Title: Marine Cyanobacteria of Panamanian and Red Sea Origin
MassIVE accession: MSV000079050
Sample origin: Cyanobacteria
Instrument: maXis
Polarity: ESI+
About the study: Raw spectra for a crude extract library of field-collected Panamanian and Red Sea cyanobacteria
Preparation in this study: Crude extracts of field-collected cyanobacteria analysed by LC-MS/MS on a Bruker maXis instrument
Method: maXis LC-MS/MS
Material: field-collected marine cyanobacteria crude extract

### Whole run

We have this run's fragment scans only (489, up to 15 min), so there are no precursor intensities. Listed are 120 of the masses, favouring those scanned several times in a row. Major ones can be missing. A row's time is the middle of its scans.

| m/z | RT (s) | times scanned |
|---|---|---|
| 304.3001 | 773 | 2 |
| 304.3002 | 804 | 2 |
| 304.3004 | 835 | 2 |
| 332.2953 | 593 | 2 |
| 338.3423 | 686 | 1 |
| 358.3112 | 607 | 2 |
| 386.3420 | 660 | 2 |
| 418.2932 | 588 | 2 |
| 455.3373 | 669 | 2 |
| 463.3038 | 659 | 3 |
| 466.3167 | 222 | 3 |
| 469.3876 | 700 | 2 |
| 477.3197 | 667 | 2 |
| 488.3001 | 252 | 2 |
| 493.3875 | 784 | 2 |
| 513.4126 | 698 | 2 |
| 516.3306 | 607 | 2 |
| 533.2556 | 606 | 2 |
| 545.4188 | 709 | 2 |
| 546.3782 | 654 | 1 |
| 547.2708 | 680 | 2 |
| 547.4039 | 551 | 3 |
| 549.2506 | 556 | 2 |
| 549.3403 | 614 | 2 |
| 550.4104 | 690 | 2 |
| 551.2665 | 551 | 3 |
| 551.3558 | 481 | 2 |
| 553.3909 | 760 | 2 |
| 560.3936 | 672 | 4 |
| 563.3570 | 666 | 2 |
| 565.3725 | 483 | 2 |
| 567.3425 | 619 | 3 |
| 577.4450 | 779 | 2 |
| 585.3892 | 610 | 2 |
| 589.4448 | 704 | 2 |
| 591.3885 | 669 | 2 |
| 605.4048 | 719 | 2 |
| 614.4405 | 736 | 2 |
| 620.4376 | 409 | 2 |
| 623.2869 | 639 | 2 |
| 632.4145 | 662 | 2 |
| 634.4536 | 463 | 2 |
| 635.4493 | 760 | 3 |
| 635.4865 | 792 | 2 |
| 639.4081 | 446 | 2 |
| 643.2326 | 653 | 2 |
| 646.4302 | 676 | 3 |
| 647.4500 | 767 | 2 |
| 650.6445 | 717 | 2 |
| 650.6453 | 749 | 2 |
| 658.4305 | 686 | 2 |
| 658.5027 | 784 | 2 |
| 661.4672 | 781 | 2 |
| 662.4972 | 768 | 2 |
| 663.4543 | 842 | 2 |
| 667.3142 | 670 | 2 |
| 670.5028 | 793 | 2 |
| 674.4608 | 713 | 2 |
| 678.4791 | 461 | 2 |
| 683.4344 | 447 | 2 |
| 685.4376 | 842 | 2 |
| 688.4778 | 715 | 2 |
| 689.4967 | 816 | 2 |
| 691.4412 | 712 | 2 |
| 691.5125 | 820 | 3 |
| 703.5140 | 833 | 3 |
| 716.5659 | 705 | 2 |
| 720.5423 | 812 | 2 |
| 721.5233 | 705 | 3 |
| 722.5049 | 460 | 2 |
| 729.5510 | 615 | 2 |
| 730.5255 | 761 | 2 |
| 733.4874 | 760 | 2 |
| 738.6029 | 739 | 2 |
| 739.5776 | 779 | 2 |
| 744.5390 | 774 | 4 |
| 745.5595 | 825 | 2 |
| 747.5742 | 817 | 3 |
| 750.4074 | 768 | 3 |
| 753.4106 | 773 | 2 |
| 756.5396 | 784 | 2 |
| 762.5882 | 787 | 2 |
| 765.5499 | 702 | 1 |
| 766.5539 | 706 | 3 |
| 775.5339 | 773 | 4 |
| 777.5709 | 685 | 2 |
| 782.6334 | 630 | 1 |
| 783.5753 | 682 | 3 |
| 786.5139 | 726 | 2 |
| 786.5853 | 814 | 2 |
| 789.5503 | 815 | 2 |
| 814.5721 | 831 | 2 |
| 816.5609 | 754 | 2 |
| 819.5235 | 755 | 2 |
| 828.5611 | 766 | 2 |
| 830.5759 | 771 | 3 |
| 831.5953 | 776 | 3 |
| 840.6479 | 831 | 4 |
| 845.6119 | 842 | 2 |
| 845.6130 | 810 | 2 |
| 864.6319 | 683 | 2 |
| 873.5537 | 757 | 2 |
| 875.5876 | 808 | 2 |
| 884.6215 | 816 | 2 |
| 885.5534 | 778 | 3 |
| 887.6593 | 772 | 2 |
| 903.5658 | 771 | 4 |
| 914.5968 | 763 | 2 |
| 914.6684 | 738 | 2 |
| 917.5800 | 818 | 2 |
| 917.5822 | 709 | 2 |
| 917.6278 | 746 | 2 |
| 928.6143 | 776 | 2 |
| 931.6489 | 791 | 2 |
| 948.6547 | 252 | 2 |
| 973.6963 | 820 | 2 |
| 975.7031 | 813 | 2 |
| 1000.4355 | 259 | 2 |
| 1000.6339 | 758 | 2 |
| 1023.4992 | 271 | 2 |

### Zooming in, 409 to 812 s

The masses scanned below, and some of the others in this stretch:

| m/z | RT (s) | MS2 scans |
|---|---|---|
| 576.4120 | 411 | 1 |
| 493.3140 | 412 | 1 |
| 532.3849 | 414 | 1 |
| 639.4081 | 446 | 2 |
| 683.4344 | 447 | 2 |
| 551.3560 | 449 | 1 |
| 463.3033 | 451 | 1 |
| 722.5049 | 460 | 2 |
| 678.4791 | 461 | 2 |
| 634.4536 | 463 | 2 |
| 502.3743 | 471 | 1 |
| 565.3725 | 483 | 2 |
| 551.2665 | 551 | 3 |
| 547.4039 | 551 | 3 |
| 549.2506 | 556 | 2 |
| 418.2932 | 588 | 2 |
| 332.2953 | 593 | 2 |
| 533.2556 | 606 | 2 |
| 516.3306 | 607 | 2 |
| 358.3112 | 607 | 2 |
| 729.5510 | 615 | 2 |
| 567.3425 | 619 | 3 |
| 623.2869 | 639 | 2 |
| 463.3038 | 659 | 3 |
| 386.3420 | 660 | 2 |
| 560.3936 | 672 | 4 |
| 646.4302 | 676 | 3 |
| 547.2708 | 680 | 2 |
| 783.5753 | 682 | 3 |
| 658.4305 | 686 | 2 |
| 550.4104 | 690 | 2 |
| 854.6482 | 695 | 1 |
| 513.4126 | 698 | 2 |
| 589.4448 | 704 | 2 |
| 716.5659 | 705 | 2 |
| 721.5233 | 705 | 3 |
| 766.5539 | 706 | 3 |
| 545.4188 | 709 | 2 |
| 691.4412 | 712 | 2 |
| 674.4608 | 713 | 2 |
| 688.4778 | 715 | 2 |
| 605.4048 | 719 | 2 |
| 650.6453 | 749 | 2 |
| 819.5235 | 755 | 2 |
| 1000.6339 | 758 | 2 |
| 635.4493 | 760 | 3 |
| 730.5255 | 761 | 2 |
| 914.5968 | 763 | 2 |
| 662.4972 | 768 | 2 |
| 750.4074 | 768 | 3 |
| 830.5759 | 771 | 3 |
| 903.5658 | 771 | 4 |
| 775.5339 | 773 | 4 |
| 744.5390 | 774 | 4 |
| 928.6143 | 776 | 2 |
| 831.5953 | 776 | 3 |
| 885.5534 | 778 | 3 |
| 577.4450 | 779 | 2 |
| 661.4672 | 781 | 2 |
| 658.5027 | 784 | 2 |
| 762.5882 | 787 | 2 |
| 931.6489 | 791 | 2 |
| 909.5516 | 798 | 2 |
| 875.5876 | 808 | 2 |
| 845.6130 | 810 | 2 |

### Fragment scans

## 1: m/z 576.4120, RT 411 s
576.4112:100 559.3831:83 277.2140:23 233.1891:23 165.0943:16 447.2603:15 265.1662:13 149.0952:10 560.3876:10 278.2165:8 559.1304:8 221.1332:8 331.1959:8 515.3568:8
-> Tentatively Anapoe-X-114, CC(C)(C)CC(C)(C)c1ccc(OCCOCCOCCOCCOCCOCCOCCOCCO)cc1 (C30H54O9, [M+NH4]+). Class: Benzene and substituted derivatives.
Peak assignments:
- 149.0952 C10H13O+
- 221.1332 C17H17+
- 233.1891 C16H25O+
- 265.1662 C12H25O6+
- 277.2140 C18H29O2+
- 447.2603 C22H39O9+
- 515.3568 C28H51O8+ (C2H7NO lost)
- 559.3831 C30H55O9+ (NH3 lost)
- 576.4112 C30H58NO9+ precursor
Ranked candidates for C30H54O9 [M+NH4]+:
- Anapoe-X-114, CC(C)(C)CC(C)(C)c1ccc(OCCOCCOCCOCCOCCOCCOCCOCCO)cc1, p=61%
- something else, p=39%

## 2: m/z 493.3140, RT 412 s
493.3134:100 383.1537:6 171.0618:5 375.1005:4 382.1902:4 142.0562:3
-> The ion is C26H46NaO7+. This ion alone may not settle the call.

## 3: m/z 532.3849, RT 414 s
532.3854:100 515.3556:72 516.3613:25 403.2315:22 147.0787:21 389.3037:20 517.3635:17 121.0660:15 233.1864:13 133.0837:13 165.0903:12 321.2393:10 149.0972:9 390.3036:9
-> The ion is C28H54NO8+. A better scan would help confirm this.
Peak assignments:
- 121.0660 C8H9O+
- 147.0787 C10H11O+
- 149.0972 C10H13O+
- 165.0903 C10H13O2+
- 389.3037 C25H41O3+
- 403.2315 C20H35O8+
- 515.3556 C28H51O8+ (NH3 lost)
- 532.3854 C28H54NO8+ precursor

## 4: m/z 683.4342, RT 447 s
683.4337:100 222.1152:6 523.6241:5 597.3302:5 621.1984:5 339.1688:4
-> Ion formula probably C35H64NaO11+. This ion alone may not settle the call.

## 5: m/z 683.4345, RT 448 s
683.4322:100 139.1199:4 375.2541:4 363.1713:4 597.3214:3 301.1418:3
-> Ion formula probably C35H64NaO11+. This ion alone may not settle the call.
Peak assignments:
- 597.3214 C29H50NaO11+ (C6H14 lost)
- 683.4322 C35H64NaO11+ precursor

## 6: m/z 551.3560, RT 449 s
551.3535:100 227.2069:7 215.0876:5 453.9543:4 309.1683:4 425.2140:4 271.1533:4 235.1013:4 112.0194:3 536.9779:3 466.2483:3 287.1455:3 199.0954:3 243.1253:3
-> Ion formula probably C31H51O8+. A better scan would help confirm this.
Peak assignments:
- 199.0954 C10H15O4+
- 215.0876 C17H11+
- 243.1253 C12H19O5+
- 271.1533 C14H23O5+
- 287.1455 C21H19O+
- 309.1683 C17H25O5+
- 425.2140 C22H33O8+
- 551.3535 C31H51O8+ precursor

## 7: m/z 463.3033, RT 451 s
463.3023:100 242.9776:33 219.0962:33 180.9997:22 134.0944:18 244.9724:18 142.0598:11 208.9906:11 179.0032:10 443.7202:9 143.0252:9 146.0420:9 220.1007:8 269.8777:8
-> Ion formula probably C27H43O6+. A better scan would help confirm this. Some main peaks are unassigned, so the spectrum may be mixed.

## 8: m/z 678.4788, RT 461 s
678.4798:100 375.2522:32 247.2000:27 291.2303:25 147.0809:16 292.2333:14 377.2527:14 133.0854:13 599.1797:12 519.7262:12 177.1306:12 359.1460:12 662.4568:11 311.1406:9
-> Ion C35H68NO11+, likely [M+NH4]+ of C35H64O11; structure open.

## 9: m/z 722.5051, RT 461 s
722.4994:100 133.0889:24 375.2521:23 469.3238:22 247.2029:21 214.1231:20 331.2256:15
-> Ion formula probably C37H72NO12+.
Peak assignments:
- 214.1231 C14H16NO+
- 247.2029 C17H27O+
- 331.2256 C21H31O3+
- 375.2521 C23H35O4+
- 722.4994 C37H72NO12+ precursor

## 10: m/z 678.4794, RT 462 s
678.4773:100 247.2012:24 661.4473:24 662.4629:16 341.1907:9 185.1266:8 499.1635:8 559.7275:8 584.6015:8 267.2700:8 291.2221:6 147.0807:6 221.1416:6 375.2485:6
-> Ion formula probably C35H68NO11+. A better scan would help confirm this.
Peak assignments:
- 147.0807 C10H11O+
- 267.2700 C18H35O+
- 341.1907 C25H25O+
- 661.4473 C35H65O11+ (NH3 lost)
- 678.4773 C35H68NO11+ precursor

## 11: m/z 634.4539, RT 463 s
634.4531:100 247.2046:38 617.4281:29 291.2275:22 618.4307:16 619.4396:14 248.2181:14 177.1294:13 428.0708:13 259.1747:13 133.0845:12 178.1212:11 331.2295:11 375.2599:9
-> Ion formula probably C33H64NO10+.
Peak assignments:
- 133.0845 C6H13O3+
- 177.1294 C12H17O+
- 178.1212 C11H16NO+
- 247.2046 C17H27O+
- 617.4281 C33H61O10+ (NH3 lost)
- 634.4531 C33H64NO10+ precursor

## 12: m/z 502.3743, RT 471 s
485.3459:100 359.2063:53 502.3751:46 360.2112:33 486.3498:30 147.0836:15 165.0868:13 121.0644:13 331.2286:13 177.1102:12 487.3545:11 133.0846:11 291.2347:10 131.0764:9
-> Ion C27H52NO7+, likely [M+NH4]+ of C27H48O7; structure open. A better scan would help confirm this.
Peak assignments:
- 121.0644 C8H9O+
- 359.2063 C18H31O7+
- 485.3459 C27H49O7+ (NH3 lost)
- 502.3751 C27H52NO7+ precursor
Ranked candidates for C27H48O7 [M+NH4]+:
- CCCCCCC(C)(C)c1ccc(OCCOCCOCCOCCOCCOCCO)cc1, p=36%
- something else, p=64%

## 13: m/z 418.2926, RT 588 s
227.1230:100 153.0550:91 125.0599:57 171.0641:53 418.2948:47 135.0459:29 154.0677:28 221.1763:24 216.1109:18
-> Ion formula probably C25H40NO4+.
Peak assignments:
- 125.0599 C7H9O2+
- 135.0459 C8H7O2+
- 153.0550 C8H9O3+
- 171.0641 C8H11O4+
- 221.1763 C11H25O4+
- 418.2948 C25H40NO4+ precursor

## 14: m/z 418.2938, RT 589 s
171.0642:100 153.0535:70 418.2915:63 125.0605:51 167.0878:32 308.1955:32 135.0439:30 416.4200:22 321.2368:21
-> Ion formula probably C25H40NO4+.
Peak assignments:
- 125.0605 C7H9O2+
- 135.0439 C8H7O2+
- 153.0535 C8H9O3+
- 171.0642 C8H11O4+
- 418.2915 C25H40NO4+ precursor

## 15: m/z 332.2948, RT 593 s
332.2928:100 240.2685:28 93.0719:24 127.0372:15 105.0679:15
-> Ion formula probably C22H38NO+. A better scan would help confirm this.

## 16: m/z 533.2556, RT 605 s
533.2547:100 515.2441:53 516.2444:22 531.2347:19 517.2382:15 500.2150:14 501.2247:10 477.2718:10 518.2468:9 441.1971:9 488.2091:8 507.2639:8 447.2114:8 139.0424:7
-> Likely siloxane background ion. A better scan would help confirm this.

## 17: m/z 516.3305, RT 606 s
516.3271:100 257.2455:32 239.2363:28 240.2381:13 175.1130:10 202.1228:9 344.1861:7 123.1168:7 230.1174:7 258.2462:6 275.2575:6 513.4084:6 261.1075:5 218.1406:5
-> Ion C28H47NNaO6+, likely [M+Na]+ of C28H47NO6; structure open. A better scan would help confirm this.
Peak assignments:
- 123.1168 C9H15+
- 175.1130 C12H15O+
- 202.1228 C13H16NO+
- 218.1406 C10H20NO4+
- 239.2363 C16H31O+
- 257.2455 C16H33O2+
- 261.1075 C13H18NaO4+
- 275.2575 C16H35O3+
- 344.1861 C18H27NNaO4+
- 516.3271 C28H47NNaO6+ precursor

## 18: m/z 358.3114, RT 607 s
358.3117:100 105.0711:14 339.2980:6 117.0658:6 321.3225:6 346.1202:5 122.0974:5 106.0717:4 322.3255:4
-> Ion formula probably C24H40NO+.

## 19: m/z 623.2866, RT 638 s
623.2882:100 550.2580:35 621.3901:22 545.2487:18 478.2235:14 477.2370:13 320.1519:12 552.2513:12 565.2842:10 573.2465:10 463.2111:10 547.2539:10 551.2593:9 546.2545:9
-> Ion C36H39N4O6+, likely [M+H]+ of C36H38N4O6; structure open. A better scan would help confirm this.
Peak assignments:
- 546.2545 C31H36N3O6+ (C5H3N lost)
- 550.2580 C35H36NO5+ (CH3N3O lost)
- 552.2513 C33H34N3O5+ (C3H5NO lost)
- 565.2842 C34H37N4O4+ (C2H2O2 lost)
- 573.2465 C35H33N4O4+
- 623.2882 C36H39N4O6+ precursor

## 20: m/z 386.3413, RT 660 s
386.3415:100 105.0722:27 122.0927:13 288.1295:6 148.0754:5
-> The ion is C26H44NO+.

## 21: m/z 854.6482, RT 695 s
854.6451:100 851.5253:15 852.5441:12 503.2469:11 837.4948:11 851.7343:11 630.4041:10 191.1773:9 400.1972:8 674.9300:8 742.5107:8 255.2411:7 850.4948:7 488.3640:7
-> Ion formula probably C52H88NO8+. This ion alone may not settle the call.

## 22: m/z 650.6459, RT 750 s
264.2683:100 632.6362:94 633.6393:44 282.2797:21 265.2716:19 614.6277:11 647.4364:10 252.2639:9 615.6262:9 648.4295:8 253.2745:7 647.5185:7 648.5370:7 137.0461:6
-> A weak lead: Cer 42:1;O2, C42H83NO3, [M+H]+.
Peak assignments:
- 264.2683 C18H34N+
- 282.2797 C18H36NO+
- 614.6277 C42H80NO+ (2 H2O lost)
- 632.6362 C42H82NO2+ (H2O lost)

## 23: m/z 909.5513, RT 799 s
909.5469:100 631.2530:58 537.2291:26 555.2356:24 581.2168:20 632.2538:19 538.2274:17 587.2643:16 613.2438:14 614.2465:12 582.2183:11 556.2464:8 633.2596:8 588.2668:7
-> Ion formula probably C55H74N4NaO6+.
Peak assignments:
- 581.2168 C34H30N4NaO4+
- 613.2438 C35H34N4NaO5+
- 614.2465 C37H37NNaO6+
- 909.5469 C55H74N4NaO6+ precursor

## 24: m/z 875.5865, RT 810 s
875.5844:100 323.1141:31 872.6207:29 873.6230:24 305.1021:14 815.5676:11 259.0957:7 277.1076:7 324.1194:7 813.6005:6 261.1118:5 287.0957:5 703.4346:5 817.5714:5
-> Ion formula probably C48H84NaO12+.
Peak assignments:
- 287.0957 C9H19O10+
- 703.4346 C38H64NaO10+
- 817.5714 C46H82NaO10+ (C2H2O2 lost)
- 875.5844 C48H84NaO12+ precursor

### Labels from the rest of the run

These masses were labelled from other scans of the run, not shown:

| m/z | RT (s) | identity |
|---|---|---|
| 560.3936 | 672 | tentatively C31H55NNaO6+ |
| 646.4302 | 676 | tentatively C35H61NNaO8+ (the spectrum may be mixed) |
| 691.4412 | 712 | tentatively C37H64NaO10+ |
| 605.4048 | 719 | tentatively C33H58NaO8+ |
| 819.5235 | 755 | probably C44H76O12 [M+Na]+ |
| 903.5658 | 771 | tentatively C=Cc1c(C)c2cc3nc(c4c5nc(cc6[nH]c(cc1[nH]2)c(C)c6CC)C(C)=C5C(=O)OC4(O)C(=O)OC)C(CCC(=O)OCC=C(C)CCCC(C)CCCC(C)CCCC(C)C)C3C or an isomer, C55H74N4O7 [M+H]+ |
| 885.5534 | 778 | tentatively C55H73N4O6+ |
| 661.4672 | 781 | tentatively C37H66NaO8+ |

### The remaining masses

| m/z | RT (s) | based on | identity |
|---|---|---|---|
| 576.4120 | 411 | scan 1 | tentatively Anapoe-X-114, C30H54O9 [M+NH4]+, usually a lab contaminant |
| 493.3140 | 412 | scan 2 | probably C26H46NaO7+ |
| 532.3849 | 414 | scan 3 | probably C28H54NO8+ |
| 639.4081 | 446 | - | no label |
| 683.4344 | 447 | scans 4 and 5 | tentatively C35H64NaO11+ |
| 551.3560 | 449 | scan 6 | tentatively C31H51O8+ |
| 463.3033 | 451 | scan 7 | tentatively C27H43O6+ (the spectrum may be mixed) |
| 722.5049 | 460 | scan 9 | tentatively C37H72NO12+ |
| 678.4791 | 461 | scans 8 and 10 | probably C35H64O11 [M+NH4]+ |
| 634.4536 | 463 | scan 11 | tentatively C33H64NO10+ |
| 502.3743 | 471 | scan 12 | probably C27H48O7 [M+NH4]+ |
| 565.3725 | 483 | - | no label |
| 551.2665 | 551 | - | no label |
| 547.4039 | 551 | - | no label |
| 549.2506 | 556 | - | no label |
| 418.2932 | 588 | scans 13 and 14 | tentatively C25H40NO4+ |
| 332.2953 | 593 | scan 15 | tentatively C22H38NO+ |
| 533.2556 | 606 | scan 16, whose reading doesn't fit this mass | no label |
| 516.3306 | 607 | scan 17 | probably C28H47NO6 [M+Na]+ |
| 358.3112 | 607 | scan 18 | tentatively C24H40NO+ |
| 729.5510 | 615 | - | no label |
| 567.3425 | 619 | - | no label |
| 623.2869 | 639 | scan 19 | probably C36H38N4O6 [M+H]+ |
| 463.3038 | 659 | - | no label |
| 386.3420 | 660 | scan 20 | probably C26H44NO+ |
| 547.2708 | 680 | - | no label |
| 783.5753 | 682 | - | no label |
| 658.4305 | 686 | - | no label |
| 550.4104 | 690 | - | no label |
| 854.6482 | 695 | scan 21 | tentatively C52H88NO8+ |
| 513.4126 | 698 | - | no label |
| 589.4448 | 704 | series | probably an ethoxylated polymer, one of a series 44.026 Da apart in neutral mass |
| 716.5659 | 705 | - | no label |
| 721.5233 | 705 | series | probably an ethoxylated polymer, one of a series 44.026 Da apart in neutral mass |
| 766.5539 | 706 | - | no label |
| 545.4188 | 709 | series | probably an ethoxylated polymer, one of a series 44.026 Da apart in neutral mass |
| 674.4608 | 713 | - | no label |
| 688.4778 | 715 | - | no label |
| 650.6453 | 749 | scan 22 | tentatively Cer 42:1;O2, C42H83NO3 [M+H]+ |
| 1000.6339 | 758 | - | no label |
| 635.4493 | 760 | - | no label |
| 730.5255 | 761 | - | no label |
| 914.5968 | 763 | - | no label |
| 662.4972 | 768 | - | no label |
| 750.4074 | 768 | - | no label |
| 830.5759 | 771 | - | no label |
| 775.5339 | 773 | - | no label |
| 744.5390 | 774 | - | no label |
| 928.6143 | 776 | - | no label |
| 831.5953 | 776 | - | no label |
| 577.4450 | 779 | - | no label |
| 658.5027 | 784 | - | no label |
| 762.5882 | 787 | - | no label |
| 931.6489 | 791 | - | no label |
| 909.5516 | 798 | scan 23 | tentatively C55H74N4NaO6+ |
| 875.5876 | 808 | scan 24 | tentatively C48H84NaO12+ |
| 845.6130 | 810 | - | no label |